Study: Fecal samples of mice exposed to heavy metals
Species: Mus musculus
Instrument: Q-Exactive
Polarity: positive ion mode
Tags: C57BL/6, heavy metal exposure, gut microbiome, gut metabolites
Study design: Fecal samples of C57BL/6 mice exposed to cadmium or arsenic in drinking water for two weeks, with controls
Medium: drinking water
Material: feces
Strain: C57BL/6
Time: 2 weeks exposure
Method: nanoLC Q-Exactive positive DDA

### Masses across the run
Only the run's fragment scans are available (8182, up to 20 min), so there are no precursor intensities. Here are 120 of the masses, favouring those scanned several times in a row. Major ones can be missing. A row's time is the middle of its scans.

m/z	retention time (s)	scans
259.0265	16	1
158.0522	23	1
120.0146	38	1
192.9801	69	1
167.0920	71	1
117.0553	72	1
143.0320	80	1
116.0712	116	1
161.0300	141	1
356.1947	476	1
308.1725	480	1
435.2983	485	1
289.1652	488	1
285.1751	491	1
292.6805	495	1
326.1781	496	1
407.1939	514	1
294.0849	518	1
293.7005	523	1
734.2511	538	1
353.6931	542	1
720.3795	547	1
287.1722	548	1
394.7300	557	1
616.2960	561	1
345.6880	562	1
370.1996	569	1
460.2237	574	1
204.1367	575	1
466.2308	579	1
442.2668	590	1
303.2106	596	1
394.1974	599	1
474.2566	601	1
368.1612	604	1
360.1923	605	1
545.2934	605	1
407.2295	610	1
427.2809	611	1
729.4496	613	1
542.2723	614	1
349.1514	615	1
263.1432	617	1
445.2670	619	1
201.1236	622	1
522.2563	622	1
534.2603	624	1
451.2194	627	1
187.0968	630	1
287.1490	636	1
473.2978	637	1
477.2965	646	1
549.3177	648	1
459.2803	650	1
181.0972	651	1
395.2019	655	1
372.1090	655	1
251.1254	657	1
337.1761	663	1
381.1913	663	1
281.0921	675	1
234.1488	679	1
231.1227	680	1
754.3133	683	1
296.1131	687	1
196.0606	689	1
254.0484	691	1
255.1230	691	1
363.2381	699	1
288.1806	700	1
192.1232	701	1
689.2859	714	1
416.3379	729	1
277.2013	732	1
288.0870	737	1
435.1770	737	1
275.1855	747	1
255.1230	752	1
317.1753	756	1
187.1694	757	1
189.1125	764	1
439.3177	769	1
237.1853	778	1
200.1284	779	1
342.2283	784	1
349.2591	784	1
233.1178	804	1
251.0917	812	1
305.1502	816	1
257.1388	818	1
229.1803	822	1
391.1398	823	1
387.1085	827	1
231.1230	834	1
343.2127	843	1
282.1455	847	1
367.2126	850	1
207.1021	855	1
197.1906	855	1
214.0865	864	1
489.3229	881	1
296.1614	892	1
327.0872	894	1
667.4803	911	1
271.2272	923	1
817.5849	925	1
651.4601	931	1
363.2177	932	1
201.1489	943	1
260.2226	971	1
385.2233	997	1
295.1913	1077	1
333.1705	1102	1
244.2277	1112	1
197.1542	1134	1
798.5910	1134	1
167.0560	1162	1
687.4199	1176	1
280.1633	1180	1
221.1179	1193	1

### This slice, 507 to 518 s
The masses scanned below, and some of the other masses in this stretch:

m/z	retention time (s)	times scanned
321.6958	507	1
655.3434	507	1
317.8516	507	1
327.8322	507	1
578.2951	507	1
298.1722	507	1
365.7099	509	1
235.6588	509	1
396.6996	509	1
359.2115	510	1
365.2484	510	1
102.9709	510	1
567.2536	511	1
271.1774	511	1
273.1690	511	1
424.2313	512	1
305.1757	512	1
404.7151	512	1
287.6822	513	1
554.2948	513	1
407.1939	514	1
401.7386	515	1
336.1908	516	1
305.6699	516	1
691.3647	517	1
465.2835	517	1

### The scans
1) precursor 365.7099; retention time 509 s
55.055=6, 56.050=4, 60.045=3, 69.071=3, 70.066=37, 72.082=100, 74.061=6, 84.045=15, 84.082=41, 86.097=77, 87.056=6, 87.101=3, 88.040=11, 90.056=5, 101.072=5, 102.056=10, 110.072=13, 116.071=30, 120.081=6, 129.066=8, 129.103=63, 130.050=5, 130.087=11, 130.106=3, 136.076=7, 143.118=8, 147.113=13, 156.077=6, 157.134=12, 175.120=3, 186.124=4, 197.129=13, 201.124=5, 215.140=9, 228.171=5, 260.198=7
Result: Small ions: 156.077 C6H10N3O2+, 147.113 C6H15N2O2+, 130.087 C6H12NO2+, 129.103 C6H13N2O+, 129.066 C5H9N2O2+, 120.081 C8H10N+, 116.071 C5H10NO2+, 110.072 C5H8N3+, 102.056 C4H8NO2+, 88.040 C3H6NO2+, 87.056 C3H7N2O+, 86.097 C5H12N+, 84.082 C5H10N+, 84.045 C4H6NO+, 74.061 C3H8NO+, 72.082 C4H10N+, 70.066 C4H8N+, 55.055 C4H7+. No formula scored well. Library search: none.

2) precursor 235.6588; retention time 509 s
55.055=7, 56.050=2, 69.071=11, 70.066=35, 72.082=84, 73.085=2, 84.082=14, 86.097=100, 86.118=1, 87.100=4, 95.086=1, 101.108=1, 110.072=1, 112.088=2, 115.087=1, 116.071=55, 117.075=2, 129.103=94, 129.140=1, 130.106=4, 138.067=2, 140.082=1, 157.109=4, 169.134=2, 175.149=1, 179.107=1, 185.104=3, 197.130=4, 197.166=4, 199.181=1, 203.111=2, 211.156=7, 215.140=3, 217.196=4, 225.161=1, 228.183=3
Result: No formula scored well. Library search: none.

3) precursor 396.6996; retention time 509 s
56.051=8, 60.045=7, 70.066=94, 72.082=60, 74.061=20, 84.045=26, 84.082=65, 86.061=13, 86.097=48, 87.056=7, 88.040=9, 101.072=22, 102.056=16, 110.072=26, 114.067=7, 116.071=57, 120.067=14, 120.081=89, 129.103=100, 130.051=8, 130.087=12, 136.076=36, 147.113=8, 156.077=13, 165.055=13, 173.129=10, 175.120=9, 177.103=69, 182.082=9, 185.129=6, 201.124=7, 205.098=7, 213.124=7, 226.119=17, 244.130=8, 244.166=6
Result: Small ions: 156.077 C6H10N3O2+, 147.113 C6H15N2O2+, 130.087 C6H12NO2+, 130.051 C5H8NO3+, 129.103 C6H13N2O+, 120.081 C8H10N+, 116.071 C5H10NO2+, 114.067 C4H8N3O+, 110.072 C5H8N3+, 102.056 C4H8NO2+, 101.072 C4H9N2O+, 88.040 C3H6NO2+, 87.056 C3H7N2O+, 86.097 C5H12N+, 86.061 C4H8NO+, 84.082 C5H10N+, 84.045 C4H6NO+, 74.061 C3H8NO+, 72.082 C4H10N+, 70.066 C4H8N+, 60.045 C2H6NO+, 56.051 C3H6N+. No formula scored well. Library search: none.

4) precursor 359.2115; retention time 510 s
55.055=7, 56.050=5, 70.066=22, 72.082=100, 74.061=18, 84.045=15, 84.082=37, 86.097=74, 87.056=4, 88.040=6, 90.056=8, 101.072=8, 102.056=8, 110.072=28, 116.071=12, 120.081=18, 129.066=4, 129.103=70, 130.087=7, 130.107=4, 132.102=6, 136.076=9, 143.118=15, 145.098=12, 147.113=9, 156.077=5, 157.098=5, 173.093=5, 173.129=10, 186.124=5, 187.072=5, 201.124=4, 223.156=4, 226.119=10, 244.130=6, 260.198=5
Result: Small ions: 147.113 C6H15N2O2+, 145.098 C6H13N2O2+, 136.076 C8H10NO+, 130.087 C6H12NO2+, 129.103 C6H13N2O+, 120.081 C8H10N+, 116.071 C5H10NO2+, 110.072 C5H8N3+, 102.056 C4H8NO2+, 101.072 C4H9N2O+, 90.056 C3H8NO2+, 88.040 C3H6NO2+, 86.097 C5H12N+, 84.082 C5H10N+, 84.045 C4H6NO+, 74.061 C3H8NO+, 72.082 C4H10N+, 70.066 C4H8N+, 55.055 C4H7+. Ranked ion formulas (unconfirmed): C16H31N4O3S+, score 0.27. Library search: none.

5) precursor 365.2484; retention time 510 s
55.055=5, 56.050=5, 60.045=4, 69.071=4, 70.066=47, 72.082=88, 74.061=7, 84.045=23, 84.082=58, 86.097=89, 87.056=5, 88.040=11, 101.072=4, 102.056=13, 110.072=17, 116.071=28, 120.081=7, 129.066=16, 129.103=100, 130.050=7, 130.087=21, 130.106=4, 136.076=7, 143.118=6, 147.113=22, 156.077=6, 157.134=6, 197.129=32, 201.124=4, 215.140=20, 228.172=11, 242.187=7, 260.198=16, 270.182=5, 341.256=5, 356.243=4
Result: Small ions: 156.077 C6H10N3O2+, 147.113 C6H15N2O2+, 136.076 C8H10NO+, 130.087 C6H12NO2+, 130.050 C5H8NO3+, 129.103 C6H13N2O+, 129.066 C5H9N2O2+, 120.081 C8H10N+, 116.071 C5H10NO2+, 110.072 C5H8N3+, 102.056 C4H8NO2+, 88.040 C3H6NO2+, 86.097 C5H12N+, 84.082 C5H10N+, 84.045 C4H6NO+, 74.061 C3H8NO+, 72.082 C4H10N+, 70.066 C4H8N+, 55.055 C4H7+. No formula scored well. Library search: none.

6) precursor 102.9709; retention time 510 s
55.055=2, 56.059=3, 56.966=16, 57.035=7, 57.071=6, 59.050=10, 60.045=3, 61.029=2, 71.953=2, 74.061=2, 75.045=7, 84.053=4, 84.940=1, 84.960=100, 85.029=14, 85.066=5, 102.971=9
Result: Neutral losses: H2O to 84.960, CH2O2 to 56.966. No formula scored well. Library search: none.

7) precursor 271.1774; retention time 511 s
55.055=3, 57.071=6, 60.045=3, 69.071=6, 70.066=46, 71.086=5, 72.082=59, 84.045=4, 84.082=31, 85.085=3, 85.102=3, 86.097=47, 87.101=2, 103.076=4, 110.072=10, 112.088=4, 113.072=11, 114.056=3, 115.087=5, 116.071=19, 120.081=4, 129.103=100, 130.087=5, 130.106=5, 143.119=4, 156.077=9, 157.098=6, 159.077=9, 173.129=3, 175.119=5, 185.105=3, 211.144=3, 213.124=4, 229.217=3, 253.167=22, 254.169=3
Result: Likely formula C12H22N4O3 ([M+H]+, ion C12H23N4O3+). Class: Carboxylic acids and derivatives.
Peak assignments: 57.071 C4H9+; 69.071 C5H9+; 70.066 C4H8N+; 71.086 C5H11+; 72.082 C4H10N+; 84.045 C4H6NO+; 84.082 C5H10N+; 86.097 C5H12N+; 110.072 C5H8N3+; 113.072 C5H9N2O+; 115.087 C5H11N2O+; 116.071 C5H10NO2+; 129.103 C6H13N2O+; 130.087 C6H12NO2+; 143.119 C7H15N2O+; 156.077 C6H10N3O2+; 157.098 C7H13N2O2+; 159.077 C6H11N2O3+; 175.119 C6H15N4O2+; 253.167 C12H21N4O2+

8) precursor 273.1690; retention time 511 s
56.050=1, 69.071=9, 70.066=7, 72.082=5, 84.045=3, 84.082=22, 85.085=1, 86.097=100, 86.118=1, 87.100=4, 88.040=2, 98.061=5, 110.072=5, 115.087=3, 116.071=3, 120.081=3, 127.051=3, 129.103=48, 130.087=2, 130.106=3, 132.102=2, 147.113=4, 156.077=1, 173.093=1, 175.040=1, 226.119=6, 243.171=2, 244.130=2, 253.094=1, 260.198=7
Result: Small ions: 110.072 C5H8N3+, 98.061 C5H8NO+, 86.097 C5H12N+, 84.082 C5H10N+, 70.066 C4H8N+, 69.071 C5H9+. No formula scored well. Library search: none.

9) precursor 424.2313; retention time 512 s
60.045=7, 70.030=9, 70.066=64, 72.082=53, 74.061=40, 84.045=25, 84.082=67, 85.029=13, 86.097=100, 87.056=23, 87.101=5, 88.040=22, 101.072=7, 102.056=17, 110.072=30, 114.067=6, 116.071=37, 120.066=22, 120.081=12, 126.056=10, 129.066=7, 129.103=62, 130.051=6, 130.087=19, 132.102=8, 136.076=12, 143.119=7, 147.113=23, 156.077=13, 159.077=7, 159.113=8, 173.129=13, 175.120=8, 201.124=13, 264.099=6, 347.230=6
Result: Small ions: 159.077 C6H11N2O3+, 156.077 C6H10N3O2+, 147.113 C6H15N2O2+, 143.119 C7H15N2O+, 130.087 C6H12NO2+, 130.051 C5H8NO3+, 129.103 C6H13N2O+, 129.066 C5H9N2O2+, 126.056 C6H8NO2+, 120.081 C8H10N+, 120.066 C4H10NO3+, 116.071 C5H10NO2+, 110.072 C5H8N3+, 102.056 C4H8NO2+, 101.072 C4H9N2O+, 88.040 C3H6NO2+, 87.056 C3H7N2O+, 86.097 C5H12N+, 85.029 C4H5O2+, 84.082 C5H10N+, 84.045 C4H6NO+, 74.061 C3H8NO+, 72.082 C4H10N+, 70.066 C4H8N+, 70.030 C3H4NO+. No formula scored well. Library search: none.

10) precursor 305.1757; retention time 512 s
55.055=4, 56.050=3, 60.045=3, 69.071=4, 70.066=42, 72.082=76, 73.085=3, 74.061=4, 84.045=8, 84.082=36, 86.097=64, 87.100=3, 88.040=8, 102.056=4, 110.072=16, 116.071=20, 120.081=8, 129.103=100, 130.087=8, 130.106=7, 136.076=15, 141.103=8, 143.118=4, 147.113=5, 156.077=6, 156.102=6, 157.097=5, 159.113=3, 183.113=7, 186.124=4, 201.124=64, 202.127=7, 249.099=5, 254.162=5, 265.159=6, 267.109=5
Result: Small ions: 156.077 C6H10N3O2+, 130.087 C6H12NO2+, 120.081 C8H10N+, 116.071 C5H10NO2+, 110.072 C5H8N3+, 88.040 C3H6NO2+, 86.097 C5H12N+, 84.082 C5H10N+, 84.045 C4H6NO+, 72.082 C4H10N+, 70.066 C4H8N+. No formula scored well. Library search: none.

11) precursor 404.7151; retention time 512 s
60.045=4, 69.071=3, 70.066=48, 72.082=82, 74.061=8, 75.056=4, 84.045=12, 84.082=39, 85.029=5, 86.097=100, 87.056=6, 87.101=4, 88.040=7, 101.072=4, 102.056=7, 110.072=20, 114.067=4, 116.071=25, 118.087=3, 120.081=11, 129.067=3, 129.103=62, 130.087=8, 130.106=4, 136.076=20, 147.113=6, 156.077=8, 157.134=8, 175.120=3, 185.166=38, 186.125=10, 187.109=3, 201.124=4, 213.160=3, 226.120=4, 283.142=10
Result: Small ions: 156.077 C6H10N3O2+, 147.113 C6H15N2O2+, 136.076 C8H10NO+, 130.087 C6H12NO2+, 129.103 C6H13N2O+, 120.081 C8H10N+, 116.071 C5H10NO2+, 110.072 C5H8N3+, 102.056 C4H8NO2+, 88.040 C3H6NO2+, 87.056 C3H7N2O+, 86.097 C5H12N+, 84.082 C5H10N+, 84.045 C4H6NO+, 74.061 C3H8NO+, 72.082 C4H10N+, 70.066 C4H8N+. No formula scored well. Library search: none.

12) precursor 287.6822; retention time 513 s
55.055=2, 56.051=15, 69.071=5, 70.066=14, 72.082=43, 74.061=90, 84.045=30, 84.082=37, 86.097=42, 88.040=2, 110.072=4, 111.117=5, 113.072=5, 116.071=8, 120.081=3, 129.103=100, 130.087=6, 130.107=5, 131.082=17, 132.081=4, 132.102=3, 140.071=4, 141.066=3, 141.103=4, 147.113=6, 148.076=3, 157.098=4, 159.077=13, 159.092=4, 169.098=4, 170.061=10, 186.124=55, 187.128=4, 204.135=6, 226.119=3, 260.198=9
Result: Small ions: 86.097 C5H12N+, 84.082 C5H10N+, 84.045 C4H6NO+, 74.061 C3H8NO+, 72.082 C4H10N+, 70.066 C4H8N+, 56.051 C3H6N+. No formula scored well. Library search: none.

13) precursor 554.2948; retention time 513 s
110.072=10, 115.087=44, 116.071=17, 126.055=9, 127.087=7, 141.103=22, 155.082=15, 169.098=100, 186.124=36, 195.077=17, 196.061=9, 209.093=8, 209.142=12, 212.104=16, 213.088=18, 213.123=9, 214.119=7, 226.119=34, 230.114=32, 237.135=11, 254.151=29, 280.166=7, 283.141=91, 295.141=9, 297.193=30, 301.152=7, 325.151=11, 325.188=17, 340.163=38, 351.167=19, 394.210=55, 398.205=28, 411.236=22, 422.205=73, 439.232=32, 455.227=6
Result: Likely formula C24H39N7O8 ([M+H]+, ion C24H40N7O8+). Class: Polypeptides.
Peak assignments: 110.072 C5H8N3+; 115.087 C5H11N2O+; 116.071 C5H10NO2+; 126.055 C6H8NO2+; 127.087 C6H11N2O+; 141.103 C7H13N2O+; 155.082 C7H11N2O2+; 169.098 C8H13N2O2+; 186.124 C8H16N3O2+; 195.077 C9H11N2O3+; 196.061 C9H10NO4+; 209.093 C10H13N2O3+; 209.142 C10H17N4O+; 212.104 C9H14N3O3+; 213.088 C9H13N2O4+; 214.119 C9H16N3O3+; 226.119 C10H16N3O3+; 230.114 C9H16N3O4+; 254.151 C12H20N3O3+; 280.166 C14H22N3O3+; 301.152 C12H21N4O5+; 340.163 C14H22N5O5+; 351.167 C16H23N4O5+; 394.210 C18H28N5O5+; 398.205 C17H28N5O6+; 411.236 C18H31N6O5+; 422.205 C19H28N5O6+; 439.232 C19H31N6O6+; 455.227 C19H31N6O7+

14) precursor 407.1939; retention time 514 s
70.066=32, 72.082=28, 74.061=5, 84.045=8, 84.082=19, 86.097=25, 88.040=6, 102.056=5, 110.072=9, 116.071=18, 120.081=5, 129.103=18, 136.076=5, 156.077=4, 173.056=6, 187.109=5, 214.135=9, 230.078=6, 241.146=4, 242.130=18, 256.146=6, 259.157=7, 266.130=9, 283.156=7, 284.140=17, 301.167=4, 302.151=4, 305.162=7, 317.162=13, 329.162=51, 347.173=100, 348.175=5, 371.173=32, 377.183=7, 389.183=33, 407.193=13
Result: Tentative composition C19H27N4O6+.
Peak assignments: 70.066 C4H8N+; 72.082 C4H10N+; 74.061 C3H8NO+; 84.045 C4H6NO+; 84.082 C5H10N+; 86.097 C5H12N+; 88.040 C3H6NO2+; 102.056 C4H8NO2+; 110.072 C5H8N3+; 116.071 C5H10NO2+; 120.081 C8H10N+; 129.103 C6H13N2O+; 136.076 C8H10NO+; 156.077 C6H10N3O2+; 173.056 C6H9N2O4+; 187.109 C8H15N2O3+; 214.135 C13H16N3+; 230.078 C8H12N3O5+; 242.130 C14H16N3O+; 256.146 C15H18N3O+; 266.130 C16H16N3O+; 284.140 C16H18N3O2+; 302.151 C16H20N3O3+; 305.162 C15H21N4O3+; 317.162 C16H21N4O3+; 329.162 C17H21N4O3+; 347.173 C17H23N4O4+; 371.173 C19H23N4O4+; 377.183 C18H25N4O5+; 389.183 C19H25N4O5+; 407.193 precursor

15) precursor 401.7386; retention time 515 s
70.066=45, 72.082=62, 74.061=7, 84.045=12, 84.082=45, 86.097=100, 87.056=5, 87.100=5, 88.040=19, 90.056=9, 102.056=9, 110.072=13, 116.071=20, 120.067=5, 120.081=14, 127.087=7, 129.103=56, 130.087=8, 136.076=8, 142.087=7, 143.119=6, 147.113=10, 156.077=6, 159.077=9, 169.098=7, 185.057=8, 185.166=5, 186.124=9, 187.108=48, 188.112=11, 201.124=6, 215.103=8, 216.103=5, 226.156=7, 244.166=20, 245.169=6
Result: Small ions: 159.077 C6H11N2O3+, 156.077 C6H10N3O2+, 147.113 C6H15N2O2+, 143.119 C7H15N2O+, 142.087 C7H12NO2+, 130.087 C6H12NO2+, 129.103 C6H13N2O+, 127.087 C6H11N2O+, 120.081 C8H10N+, 116.071 C5H10NO2+, 110.072 C5H8N3+, 102.056 C4H8NO2+, 90.056 C3H8NO2+, 88.040 C3H6NO2+, 87.056 C3H7N2O+, 86.097 C5H12N+, 84.082 C5H10N+, 84.045 C4H6NO+, 74.061 C3H8NO+, 72.082 C4H10N+, 70.066 C4H8N+. No formula scored well. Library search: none.

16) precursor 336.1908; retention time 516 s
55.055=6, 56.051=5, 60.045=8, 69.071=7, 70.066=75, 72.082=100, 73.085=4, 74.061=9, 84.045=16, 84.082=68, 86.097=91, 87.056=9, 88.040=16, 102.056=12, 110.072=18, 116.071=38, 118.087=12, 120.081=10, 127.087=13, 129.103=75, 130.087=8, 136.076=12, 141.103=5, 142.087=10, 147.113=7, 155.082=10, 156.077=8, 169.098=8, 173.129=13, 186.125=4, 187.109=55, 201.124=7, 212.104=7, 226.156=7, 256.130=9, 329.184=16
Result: Tentatively Gly-Leu-Phe, CC(C)CC(NC(=O)CN)C(=O)NC(Cc1ccccc1)C(=O)O or a related isomer (C17H25N3O4, [M+H]+).
Peak assignments: 55.055 C4H7+; 56.051 C3H6N+; 60.045 C2H6NO+; 69.071 C5H9+; 70.066 C4H8N+; 72.082 C4H10N+; 74.061 C3H8NO+; 84.045 C4H6NO+; 84.082 C5H10N+; 86.097 C5H12N+; 87.056 C3H7N2O+; 88.040 C3H6NO2+; 102.056 C4H8NO2+; 110.072 C5H8N3+; 116.071 C5H10NO2+; 118.087 C5H12NO2+; 120.081 C8H10N+; 127.087 C6H11N2O+; 129.103 C6H13N2O+; 130.087 C6H12NO2+; 136.076 C8H10NO+; 141.103 C7H13N2O+; 142.087 C7H12NO2+; 147.113 C6H15N2O2+; 155.082 C7H11N2O2+; 156.077 C6H10N3O2+; 169.098 C8H13N2O2+; 173.129 C8H17N2O2+; 186.125 C8H16N3O2+; 187.109 C8H15N2O3+; 201.124 C9H17N2O3+; 212.104 C9H14N3O3+; 226.156 C11H20N3O2+; 256.130 C11H18N3O4+
Ranked candidates for C17H25N3O4 [M+H]+: Gly-Leu-Phe, CC(C)CC(NC(=O)CN)C(=O)NC(Cc1ccccc1)C(=O)O: 5%; Leu-Gly-Phe, CC(C)CC(N)C(=O)NCC(=O)NC(Cc1ccccc1)C(=O)O: 5%; something else: 90%

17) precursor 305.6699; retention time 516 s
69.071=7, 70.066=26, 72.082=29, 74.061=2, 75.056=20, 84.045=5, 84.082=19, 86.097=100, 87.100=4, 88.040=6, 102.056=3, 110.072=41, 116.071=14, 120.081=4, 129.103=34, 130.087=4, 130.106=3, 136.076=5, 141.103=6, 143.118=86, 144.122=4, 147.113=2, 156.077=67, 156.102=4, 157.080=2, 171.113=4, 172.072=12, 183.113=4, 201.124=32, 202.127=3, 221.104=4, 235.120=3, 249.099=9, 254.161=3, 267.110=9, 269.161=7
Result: Small ions: 88.040 C3H6NO2+, 86.097 C5H12N+, 84.082 C5H10N+, 84.045 C4H6NO+, 75.056 C2H7N2O+, 72.082 C4H10N+, 70.066 C4H8N+, 69.071 C5H9+. No formula scored well. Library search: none.

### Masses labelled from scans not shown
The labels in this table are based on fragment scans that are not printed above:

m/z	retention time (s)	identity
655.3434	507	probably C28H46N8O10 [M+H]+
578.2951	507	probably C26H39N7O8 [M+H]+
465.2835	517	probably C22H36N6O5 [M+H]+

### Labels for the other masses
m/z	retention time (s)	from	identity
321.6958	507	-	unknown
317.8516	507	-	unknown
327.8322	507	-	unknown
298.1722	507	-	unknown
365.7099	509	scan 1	unknown
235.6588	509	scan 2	unknown
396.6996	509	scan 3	unknown
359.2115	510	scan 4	unknown
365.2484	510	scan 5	unknown
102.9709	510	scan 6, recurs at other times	unknown (perhaps background, or a peak's tail)
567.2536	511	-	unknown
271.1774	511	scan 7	probably C12H22N4O3 [M+H]+
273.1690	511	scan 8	unknown
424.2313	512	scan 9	unknown
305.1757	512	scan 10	unknown
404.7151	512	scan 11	unknown
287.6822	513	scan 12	unknown
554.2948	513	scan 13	probably C24H39N7O8 [M+H]+
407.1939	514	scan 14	tentatively C19H27N4O6+
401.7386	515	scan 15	unknown
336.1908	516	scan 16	tentatively Gly-Leu-Phe or an isomer, C17H25N3O4 [M+H]+
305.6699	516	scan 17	unknown
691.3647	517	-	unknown